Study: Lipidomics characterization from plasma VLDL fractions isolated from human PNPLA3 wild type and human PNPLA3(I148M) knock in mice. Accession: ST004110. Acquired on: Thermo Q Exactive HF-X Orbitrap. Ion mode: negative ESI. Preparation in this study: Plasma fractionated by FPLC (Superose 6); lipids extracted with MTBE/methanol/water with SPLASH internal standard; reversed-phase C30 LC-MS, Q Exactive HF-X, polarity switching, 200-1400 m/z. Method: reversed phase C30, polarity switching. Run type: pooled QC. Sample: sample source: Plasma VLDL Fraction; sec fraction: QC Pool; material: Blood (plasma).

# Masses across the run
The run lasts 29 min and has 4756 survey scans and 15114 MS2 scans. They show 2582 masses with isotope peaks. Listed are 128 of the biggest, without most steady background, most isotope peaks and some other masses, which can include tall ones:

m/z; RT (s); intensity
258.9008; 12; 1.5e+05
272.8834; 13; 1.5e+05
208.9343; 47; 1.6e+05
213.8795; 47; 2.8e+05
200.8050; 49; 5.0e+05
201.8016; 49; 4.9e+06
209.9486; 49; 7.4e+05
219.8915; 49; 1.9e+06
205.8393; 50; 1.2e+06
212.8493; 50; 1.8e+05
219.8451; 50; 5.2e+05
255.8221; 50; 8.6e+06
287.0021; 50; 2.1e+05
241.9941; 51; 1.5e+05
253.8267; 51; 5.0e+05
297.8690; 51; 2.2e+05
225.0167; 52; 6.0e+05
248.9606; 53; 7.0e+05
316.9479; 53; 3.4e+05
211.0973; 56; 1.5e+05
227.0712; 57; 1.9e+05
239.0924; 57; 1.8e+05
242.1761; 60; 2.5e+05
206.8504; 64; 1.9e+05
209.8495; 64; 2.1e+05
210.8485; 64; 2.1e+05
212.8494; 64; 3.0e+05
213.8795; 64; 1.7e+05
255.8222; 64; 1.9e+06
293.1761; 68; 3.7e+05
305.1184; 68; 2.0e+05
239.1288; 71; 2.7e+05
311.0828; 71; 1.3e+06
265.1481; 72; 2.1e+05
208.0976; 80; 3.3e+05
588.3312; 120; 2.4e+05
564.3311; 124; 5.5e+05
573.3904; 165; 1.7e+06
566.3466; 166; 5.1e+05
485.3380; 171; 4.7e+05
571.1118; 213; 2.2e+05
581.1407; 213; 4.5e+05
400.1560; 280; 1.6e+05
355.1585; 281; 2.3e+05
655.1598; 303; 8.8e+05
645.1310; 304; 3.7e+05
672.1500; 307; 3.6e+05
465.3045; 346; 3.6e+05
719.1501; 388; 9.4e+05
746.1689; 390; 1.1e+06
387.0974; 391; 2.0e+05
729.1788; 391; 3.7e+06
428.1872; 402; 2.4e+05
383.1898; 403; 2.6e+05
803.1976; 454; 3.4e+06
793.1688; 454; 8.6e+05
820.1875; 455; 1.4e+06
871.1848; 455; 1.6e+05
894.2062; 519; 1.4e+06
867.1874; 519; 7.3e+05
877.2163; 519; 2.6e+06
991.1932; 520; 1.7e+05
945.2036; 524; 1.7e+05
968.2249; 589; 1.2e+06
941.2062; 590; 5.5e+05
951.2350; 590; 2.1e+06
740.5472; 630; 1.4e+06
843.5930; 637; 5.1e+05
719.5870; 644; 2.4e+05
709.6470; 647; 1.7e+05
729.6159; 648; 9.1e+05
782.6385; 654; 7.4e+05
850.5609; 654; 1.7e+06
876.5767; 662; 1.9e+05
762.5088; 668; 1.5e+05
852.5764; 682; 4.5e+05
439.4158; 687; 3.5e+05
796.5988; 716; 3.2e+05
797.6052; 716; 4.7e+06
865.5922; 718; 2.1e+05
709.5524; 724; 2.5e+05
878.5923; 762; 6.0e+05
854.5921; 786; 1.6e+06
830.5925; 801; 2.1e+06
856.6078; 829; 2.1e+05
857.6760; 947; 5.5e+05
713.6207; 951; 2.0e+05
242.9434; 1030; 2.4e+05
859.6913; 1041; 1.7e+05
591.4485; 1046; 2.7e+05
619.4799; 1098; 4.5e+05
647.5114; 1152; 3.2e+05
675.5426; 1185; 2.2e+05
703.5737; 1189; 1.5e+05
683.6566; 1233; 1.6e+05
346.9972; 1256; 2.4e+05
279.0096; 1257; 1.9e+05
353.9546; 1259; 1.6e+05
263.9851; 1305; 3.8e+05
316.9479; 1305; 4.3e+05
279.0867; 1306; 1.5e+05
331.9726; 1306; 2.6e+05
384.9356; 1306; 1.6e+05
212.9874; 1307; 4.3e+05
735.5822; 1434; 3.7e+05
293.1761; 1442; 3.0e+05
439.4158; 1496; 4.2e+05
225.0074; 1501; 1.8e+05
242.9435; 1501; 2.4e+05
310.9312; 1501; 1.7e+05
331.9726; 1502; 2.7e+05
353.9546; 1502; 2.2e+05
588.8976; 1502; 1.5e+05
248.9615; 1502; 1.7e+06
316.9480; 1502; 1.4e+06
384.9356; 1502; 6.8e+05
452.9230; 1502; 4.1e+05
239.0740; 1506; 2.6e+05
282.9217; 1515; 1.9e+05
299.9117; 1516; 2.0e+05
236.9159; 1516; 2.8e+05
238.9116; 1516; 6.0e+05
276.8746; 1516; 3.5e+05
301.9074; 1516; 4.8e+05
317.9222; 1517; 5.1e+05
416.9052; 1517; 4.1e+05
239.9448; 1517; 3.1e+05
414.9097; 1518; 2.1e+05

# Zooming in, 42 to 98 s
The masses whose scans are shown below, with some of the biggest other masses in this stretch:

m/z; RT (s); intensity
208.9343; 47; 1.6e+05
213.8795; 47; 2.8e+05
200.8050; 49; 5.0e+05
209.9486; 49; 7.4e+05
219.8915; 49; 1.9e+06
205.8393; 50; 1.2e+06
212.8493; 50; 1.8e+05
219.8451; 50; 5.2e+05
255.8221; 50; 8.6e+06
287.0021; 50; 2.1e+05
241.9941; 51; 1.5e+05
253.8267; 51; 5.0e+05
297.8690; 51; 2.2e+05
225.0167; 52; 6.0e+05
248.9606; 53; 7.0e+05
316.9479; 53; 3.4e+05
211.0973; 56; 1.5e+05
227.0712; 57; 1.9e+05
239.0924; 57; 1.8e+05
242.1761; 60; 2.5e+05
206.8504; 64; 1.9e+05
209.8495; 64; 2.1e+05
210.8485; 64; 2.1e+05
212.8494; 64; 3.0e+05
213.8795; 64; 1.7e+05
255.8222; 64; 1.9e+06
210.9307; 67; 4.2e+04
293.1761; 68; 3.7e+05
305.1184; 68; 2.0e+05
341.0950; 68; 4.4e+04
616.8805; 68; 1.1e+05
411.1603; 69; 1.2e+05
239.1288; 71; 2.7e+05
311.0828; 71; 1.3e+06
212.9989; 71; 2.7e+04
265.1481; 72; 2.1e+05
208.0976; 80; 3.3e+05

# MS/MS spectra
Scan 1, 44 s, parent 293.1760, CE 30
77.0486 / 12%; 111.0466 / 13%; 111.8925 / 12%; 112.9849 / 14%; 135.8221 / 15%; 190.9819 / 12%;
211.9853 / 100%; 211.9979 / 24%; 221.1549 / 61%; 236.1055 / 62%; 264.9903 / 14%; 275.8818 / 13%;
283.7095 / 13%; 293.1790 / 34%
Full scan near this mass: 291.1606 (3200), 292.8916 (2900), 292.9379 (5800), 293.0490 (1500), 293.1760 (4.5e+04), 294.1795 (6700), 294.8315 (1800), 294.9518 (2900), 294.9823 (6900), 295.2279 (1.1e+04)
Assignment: Ion formula probably C17H25O4-. Some main peaks are unassigned, so the spectrum may be mixed.

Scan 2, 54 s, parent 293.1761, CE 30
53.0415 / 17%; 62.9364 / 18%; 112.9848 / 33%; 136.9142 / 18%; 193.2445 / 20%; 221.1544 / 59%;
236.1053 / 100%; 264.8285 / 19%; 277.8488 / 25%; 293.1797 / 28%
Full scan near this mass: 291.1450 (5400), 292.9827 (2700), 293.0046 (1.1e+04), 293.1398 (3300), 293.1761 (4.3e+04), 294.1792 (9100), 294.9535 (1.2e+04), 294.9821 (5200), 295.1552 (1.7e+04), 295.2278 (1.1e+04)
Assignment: Ion formula probably C17H25O4-.
Fragment ions: 221.1544: C14H21O2- (C3H4O2 lost); 236.1053: C13H16O4-•

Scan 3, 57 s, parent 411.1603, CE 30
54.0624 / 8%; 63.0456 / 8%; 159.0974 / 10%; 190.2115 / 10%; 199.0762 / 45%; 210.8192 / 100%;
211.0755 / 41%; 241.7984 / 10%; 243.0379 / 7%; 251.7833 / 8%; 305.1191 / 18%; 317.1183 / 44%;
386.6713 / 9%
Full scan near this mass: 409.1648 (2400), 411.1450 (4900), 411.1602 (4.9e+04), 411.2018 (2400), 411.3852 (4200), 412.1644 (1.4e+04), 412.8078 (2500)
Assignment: Ion formula probably C27H23O4-. This scan alone may not settle the call.
Fragment ions: 63.0456: C2H7O2-; 199.0762: C13H11O2-; 211.0755: C14H11O2-; 317.1183: C21H17O3- (C6H6O lost)

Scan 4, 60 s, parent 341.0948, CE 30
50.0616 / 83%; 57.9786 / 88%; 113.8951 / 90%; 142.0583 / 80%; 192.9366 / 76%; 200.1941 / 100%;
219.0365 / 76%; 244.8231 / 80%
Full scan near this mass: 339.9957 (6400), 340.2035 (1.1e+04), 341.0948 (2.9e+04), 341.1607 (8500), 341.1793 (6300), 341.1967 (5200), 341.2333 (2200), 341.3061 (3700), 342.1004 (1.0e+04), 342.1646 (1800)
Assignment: Ion formula C20H18ClO3-; adduct and structure open. This ion alone may not settle the call. Some main peaks are unassigned, so the spectrum may be mixed.

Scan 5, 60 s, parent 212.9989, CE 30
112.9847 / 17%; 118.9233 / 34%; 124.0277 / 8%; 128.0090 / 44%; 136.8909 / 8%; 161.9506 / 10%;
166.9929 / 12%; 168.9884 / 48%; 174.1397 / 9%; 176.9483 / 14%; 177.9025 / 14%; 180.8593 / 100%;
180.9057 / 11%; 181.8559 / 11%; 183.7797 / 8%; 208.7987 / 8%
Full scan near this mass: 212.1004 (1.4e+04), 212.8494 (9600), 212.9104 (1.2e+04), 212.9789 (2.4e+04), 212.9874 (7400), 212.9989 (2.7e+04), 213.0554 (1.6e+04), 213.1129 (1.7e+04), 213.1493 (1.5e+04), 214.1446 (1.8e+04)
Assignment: Likely inorganic or metal-containing ion. The spectrum may be mixed.

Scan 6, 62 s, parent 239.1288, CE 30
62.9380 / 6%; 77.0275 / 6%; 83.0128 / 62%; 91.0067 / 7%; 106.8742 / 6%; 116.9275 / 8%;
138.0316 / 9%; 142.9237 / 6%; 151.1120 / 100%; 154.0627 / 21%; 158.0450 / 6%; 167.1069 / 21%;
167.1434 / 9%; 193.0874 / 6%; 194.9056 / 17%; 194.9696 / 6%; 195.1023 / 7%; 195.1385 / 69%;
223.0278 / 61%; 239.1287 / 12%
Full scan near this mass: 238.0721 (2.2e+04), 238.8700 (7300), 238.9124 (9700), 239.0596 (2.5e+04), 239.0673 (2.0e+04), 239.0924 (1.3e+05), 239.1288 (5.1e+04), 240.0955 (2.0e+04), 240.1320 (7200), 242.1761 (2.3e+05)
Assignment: Likely formula C13H20O4 ([M-H]-, ion C13H19O4-). The spectrum may be mixed.
Fragment ions: 83.0128: C4H3O2-; 151.1120: C10H15O- (C3H4O3 lost); 154.0627: C8H10O3-•; 167.1069: C10H15O2- (C3H4O2 lost); 167.1434: C11H19O- (C2O3 lost); 193.0874: C11H13O3- (C2H6O lost); 195.1023: C11H15O3- (C2H4O lost); 195.1385: C12H19O2- (CO2 lost); 239.1287: C13H19O4- precursor

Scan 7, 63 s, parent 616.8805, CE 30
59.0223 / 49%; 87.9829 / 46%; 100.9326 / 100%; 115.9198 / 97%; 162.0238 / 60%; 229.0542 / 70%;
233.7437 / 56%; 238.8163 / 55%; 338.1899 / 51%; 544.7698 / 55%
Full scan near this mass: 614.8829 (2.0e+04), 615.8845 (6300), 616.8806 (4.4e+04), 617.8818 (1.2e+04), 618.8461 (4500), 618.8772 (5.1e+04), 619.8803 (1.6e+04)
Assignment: Likely inorganic or metal-containing ion.

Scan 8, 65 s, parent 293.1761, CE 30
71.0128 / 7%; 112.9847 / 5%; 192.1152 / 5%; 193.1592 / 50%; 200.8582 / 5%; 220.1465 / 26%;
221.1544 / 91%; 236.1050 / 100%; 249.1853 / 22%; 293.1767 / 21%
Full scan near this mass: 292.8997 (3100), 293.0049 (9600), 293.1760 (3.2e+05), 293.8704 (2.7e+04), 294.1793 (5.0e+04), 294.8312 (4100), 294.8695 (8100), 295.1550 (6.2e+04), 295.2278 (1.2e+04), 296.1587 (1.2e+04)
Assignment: [M-H]- of C17H26O4; probably CC(C)(C)C1=CC(O)(CCC(=O)O)C=C(C(C)(C)C)C1=O or a near isomer. Class: Prenol lipids.
Fragment ions: 71.0128: C3H3O2-; 193.1592: C13H21O-; 220.1465: C14H20O2-•; 221.1544: C14H21O2- (C3H4O2 lost); 236.1050: C13H16O4-•; 249.1853: C16H25O2- (CO2 lost); 293.1767: C17H25O4- precursor
Structure candidates for C17H26O4 [M-H]-, most likely first: 0.44 CC(C)(C)C1=CC(O)(CCC(=O)O)C=C(C(C)(C)C)C1=O; 0.56 not listed

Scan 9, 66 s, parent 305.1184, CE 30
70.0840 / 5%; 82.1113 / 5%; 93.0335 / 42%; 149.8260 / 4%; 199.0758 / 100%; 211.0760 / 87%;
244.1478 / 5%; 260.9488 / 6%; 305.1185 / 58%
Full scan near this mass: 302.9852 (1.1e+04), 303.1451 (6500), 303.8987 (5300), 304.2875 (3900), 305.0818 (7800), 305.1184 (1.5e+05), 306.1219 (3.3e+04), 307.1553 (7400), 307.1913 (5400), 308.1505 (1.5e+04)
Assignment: Ion formula C20H17O3-; adduct and structure open.
Fragment ions: 93.0335: C6H5O-; 199.0758: C13H11O2-; 211.0760: C14H11O2- (C6H6O lost); 305.1185: C20H17O3- precursor

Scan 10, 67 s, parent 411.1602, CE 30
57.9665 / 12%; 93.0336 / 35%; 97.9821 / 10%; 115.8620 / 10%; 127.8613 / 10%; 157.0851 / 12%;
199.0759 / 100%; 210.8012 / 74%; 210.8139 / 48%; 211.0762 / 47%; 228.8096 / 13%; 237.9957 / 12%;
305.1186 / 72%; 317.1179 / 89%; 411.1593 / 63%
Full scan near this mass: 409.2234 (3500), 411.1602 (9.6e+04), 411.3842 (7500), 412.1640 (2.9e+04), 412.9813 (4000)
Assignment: Likely formula C27H24O4 ([M-H]-, ion C27H23O4-).
Fragment ions: 93.0336: C6H5O-; 199.0759: C13H11O2-; 211.0762: C14H11O2-; 305.1186: C20H17O3-; 317.1179: C21H17O3- (C6H6O lost); 411.1593: C27H23O4- precursor
Structure candidates for C27H24O4 [M-H]-, most likely first: 0.46 Oc1ccccc1Cc1cccc(Cc2cccc(Cc3ccccc3O)c2O)c1O; 0.04 Oc1ccc(Cc2cccc(Cc3cccc(Cc4ccc(O)cc4)c3O)c2O)cc1; 0.50 not listed

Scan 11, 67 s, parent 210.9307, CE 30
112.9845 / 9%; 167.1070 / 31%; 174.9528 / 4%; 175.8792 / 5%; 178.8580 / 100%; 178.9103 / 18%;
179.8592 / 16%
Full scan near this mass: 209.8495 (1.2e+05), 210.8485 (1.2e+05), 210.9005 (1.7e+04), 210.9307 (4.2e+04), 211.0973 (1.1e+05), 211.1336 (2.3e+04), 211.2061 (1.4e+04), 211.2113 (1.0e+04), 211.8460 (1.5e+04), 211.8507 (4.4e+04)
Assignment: Likely inorganic or metal-containing ion. The spectrum may be mixed.

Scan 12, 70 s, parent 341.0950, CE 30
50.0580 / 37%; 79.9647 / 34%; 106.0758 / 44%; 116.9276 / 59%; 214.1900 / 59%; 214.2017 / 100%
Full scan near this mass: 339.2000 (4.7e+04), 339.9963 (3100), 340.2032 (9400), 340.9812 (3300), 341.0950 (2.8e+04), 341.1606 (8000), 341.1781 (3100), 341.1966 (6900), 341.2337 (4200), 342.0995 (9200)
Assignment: Ion formula C20H18ClO3-; adduct and structure open. This ion alone may not settle the call. Some main peaks are unassigned, so the spectrum may be mixed.

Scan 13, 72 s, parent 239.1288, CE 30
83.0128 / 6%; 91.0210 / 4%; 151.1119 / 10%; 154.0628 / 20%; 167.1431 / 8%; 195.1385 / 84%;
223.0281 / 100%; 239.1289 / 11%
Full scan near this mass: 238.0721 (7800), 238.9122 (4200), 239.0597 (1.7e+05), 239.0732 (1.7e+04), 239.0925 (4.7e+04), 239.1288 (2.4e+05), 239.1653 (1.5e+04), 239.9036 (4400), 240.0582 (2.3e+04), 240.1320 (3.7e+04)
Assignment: Likely formula C13H20O4 ([M-H]-, ion C13H19O4-). The spectrum may be mixed.
Fragment ions: 83.0128: C4H3O2-; 151.1119: C10H15O- (C3H4O3 lost); 154.0628: C8H10O3-•; 167.1431: C11H19O- (C2O3 lost); 195.1385: C12H19O2- (CO2 lost); 239.1289: C13H19O4- precursor
Structure candidates for C13H20O4 [M-H]-, most likely first: 0.20 CC(C)CC(=O)C1=C(O)C(CC(C)C)OC1=O; 0.80 not listed

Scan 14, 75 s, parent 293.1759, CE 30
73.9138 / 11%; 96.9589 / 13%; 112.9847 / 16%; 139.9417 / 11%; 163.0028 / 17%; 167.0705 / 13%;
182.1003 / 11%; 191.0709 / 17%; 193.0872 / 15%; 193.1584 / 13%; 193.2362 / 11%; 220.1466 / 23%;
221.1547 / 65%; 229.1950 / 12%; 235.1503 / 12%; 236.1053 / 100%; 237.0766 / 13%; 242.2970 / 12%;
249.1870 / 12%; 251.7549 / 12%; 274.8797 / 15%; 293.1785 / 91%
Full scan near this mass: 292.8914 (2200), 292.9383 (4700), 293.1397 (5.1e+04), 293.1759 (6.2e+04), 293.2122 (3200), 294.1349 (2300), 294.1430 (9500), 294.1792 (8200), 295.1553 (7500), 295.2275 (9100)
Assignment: Likely formula C17H26O4 ([M-H]-, ion C17H25O4-).
Fragment ions: 167.0705: C9H11O3-; 191.0709: C11H11O3-; 193.0872: C11H13O3-; 220.1466: C14H20O2-•; 221.1547: C14H21O2- (C3H4O2 lost); 236.1053: C13H16O4-•; 293.1785: C17H25O4- precursor

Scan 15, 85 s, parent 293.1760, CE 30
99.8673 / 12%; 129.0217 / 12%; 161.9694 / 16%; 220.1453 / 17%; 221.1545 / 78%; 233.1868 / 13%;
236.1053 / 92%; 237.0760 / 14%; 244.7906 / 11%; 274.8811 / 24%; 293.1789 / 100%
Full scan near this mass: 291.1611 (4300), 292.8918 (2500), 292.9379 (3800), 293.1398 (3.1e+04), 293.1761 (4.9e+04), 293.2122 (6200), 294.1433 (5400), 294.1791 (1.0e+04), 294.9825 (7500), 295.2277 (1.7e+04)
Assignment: Formula candidates: C17H25O4- 0.69. Top candidate: [M+CH3COO]- of C15H22O2.

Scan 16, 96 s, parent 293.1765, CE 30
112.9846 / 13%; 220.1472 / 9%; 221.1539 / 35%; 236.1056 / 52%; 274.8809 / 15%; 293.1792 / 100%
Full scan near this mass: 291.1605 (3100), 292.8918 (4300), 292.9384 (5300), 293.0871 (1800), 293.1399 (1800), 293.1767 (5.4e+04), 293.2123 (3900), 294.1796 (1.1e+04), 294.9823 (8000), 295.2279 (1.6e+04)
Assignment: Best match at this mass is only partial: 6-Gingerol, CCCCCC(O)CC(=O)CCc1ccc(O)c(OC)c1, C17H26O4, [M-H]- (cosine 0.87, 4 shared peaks). Formula candidates: C17H25O4- 0.44.

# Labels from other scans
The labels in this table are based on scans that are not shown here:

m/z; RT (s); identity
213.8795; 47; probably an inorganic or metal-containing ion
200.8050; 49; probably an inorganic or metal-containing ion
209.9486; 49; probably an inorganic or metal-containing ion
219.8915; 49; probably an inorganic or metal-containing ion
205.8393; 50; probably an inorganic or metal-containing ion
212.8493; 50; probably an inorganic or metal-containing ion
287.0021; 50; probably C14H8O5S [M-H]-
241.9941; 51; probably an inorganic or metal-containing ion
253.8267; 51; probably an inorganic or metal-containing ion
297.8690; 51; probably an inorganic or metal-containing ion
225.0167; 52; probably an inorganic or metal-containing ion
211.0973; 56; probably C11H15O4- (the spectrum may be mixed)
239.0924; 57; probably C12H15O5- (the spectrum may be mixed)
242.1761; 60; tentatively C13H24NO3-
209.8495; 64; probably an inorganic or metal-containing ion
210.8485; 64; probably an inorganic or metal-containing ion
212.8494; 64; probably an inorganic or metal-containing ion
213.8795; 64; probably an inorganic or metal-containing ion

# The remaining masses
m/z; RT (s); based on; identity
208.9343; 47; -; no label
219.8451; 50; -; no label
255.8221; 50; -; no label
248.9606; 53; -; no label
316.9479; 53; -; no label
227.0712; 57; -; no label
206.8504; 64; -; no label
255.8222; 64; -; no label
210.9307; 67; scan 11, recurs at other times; probably an inorganic or metal-containing ion (perhaps background, or a peak's tail)
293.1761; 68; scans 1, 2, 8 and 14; likely CC(C)(C)C1=CC(O)(CCC(=O)O)C=C(C(C)(C)C)C1=O or an isomer, C17H26O4 [M-H]-, usually a lab contaminant
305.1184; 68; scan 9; C20H17O3-
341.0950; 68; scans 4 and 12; probably C20H18ClO3- (the spectrum may be mixed)
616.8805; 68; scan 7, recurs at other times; probably an inorganic or metal-containing ion (perhaps background, or a peak's tail)
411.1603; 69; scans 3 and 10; probably C27H24O4 [M-H]-
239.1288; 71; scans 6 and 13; probably C13H20O4 [M-H]- (the spectrum may be mixed)
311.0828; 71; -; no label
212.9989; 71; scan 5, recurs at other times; probably an inorganic or metal-containing ion (perhaps background, or a peak's tail)
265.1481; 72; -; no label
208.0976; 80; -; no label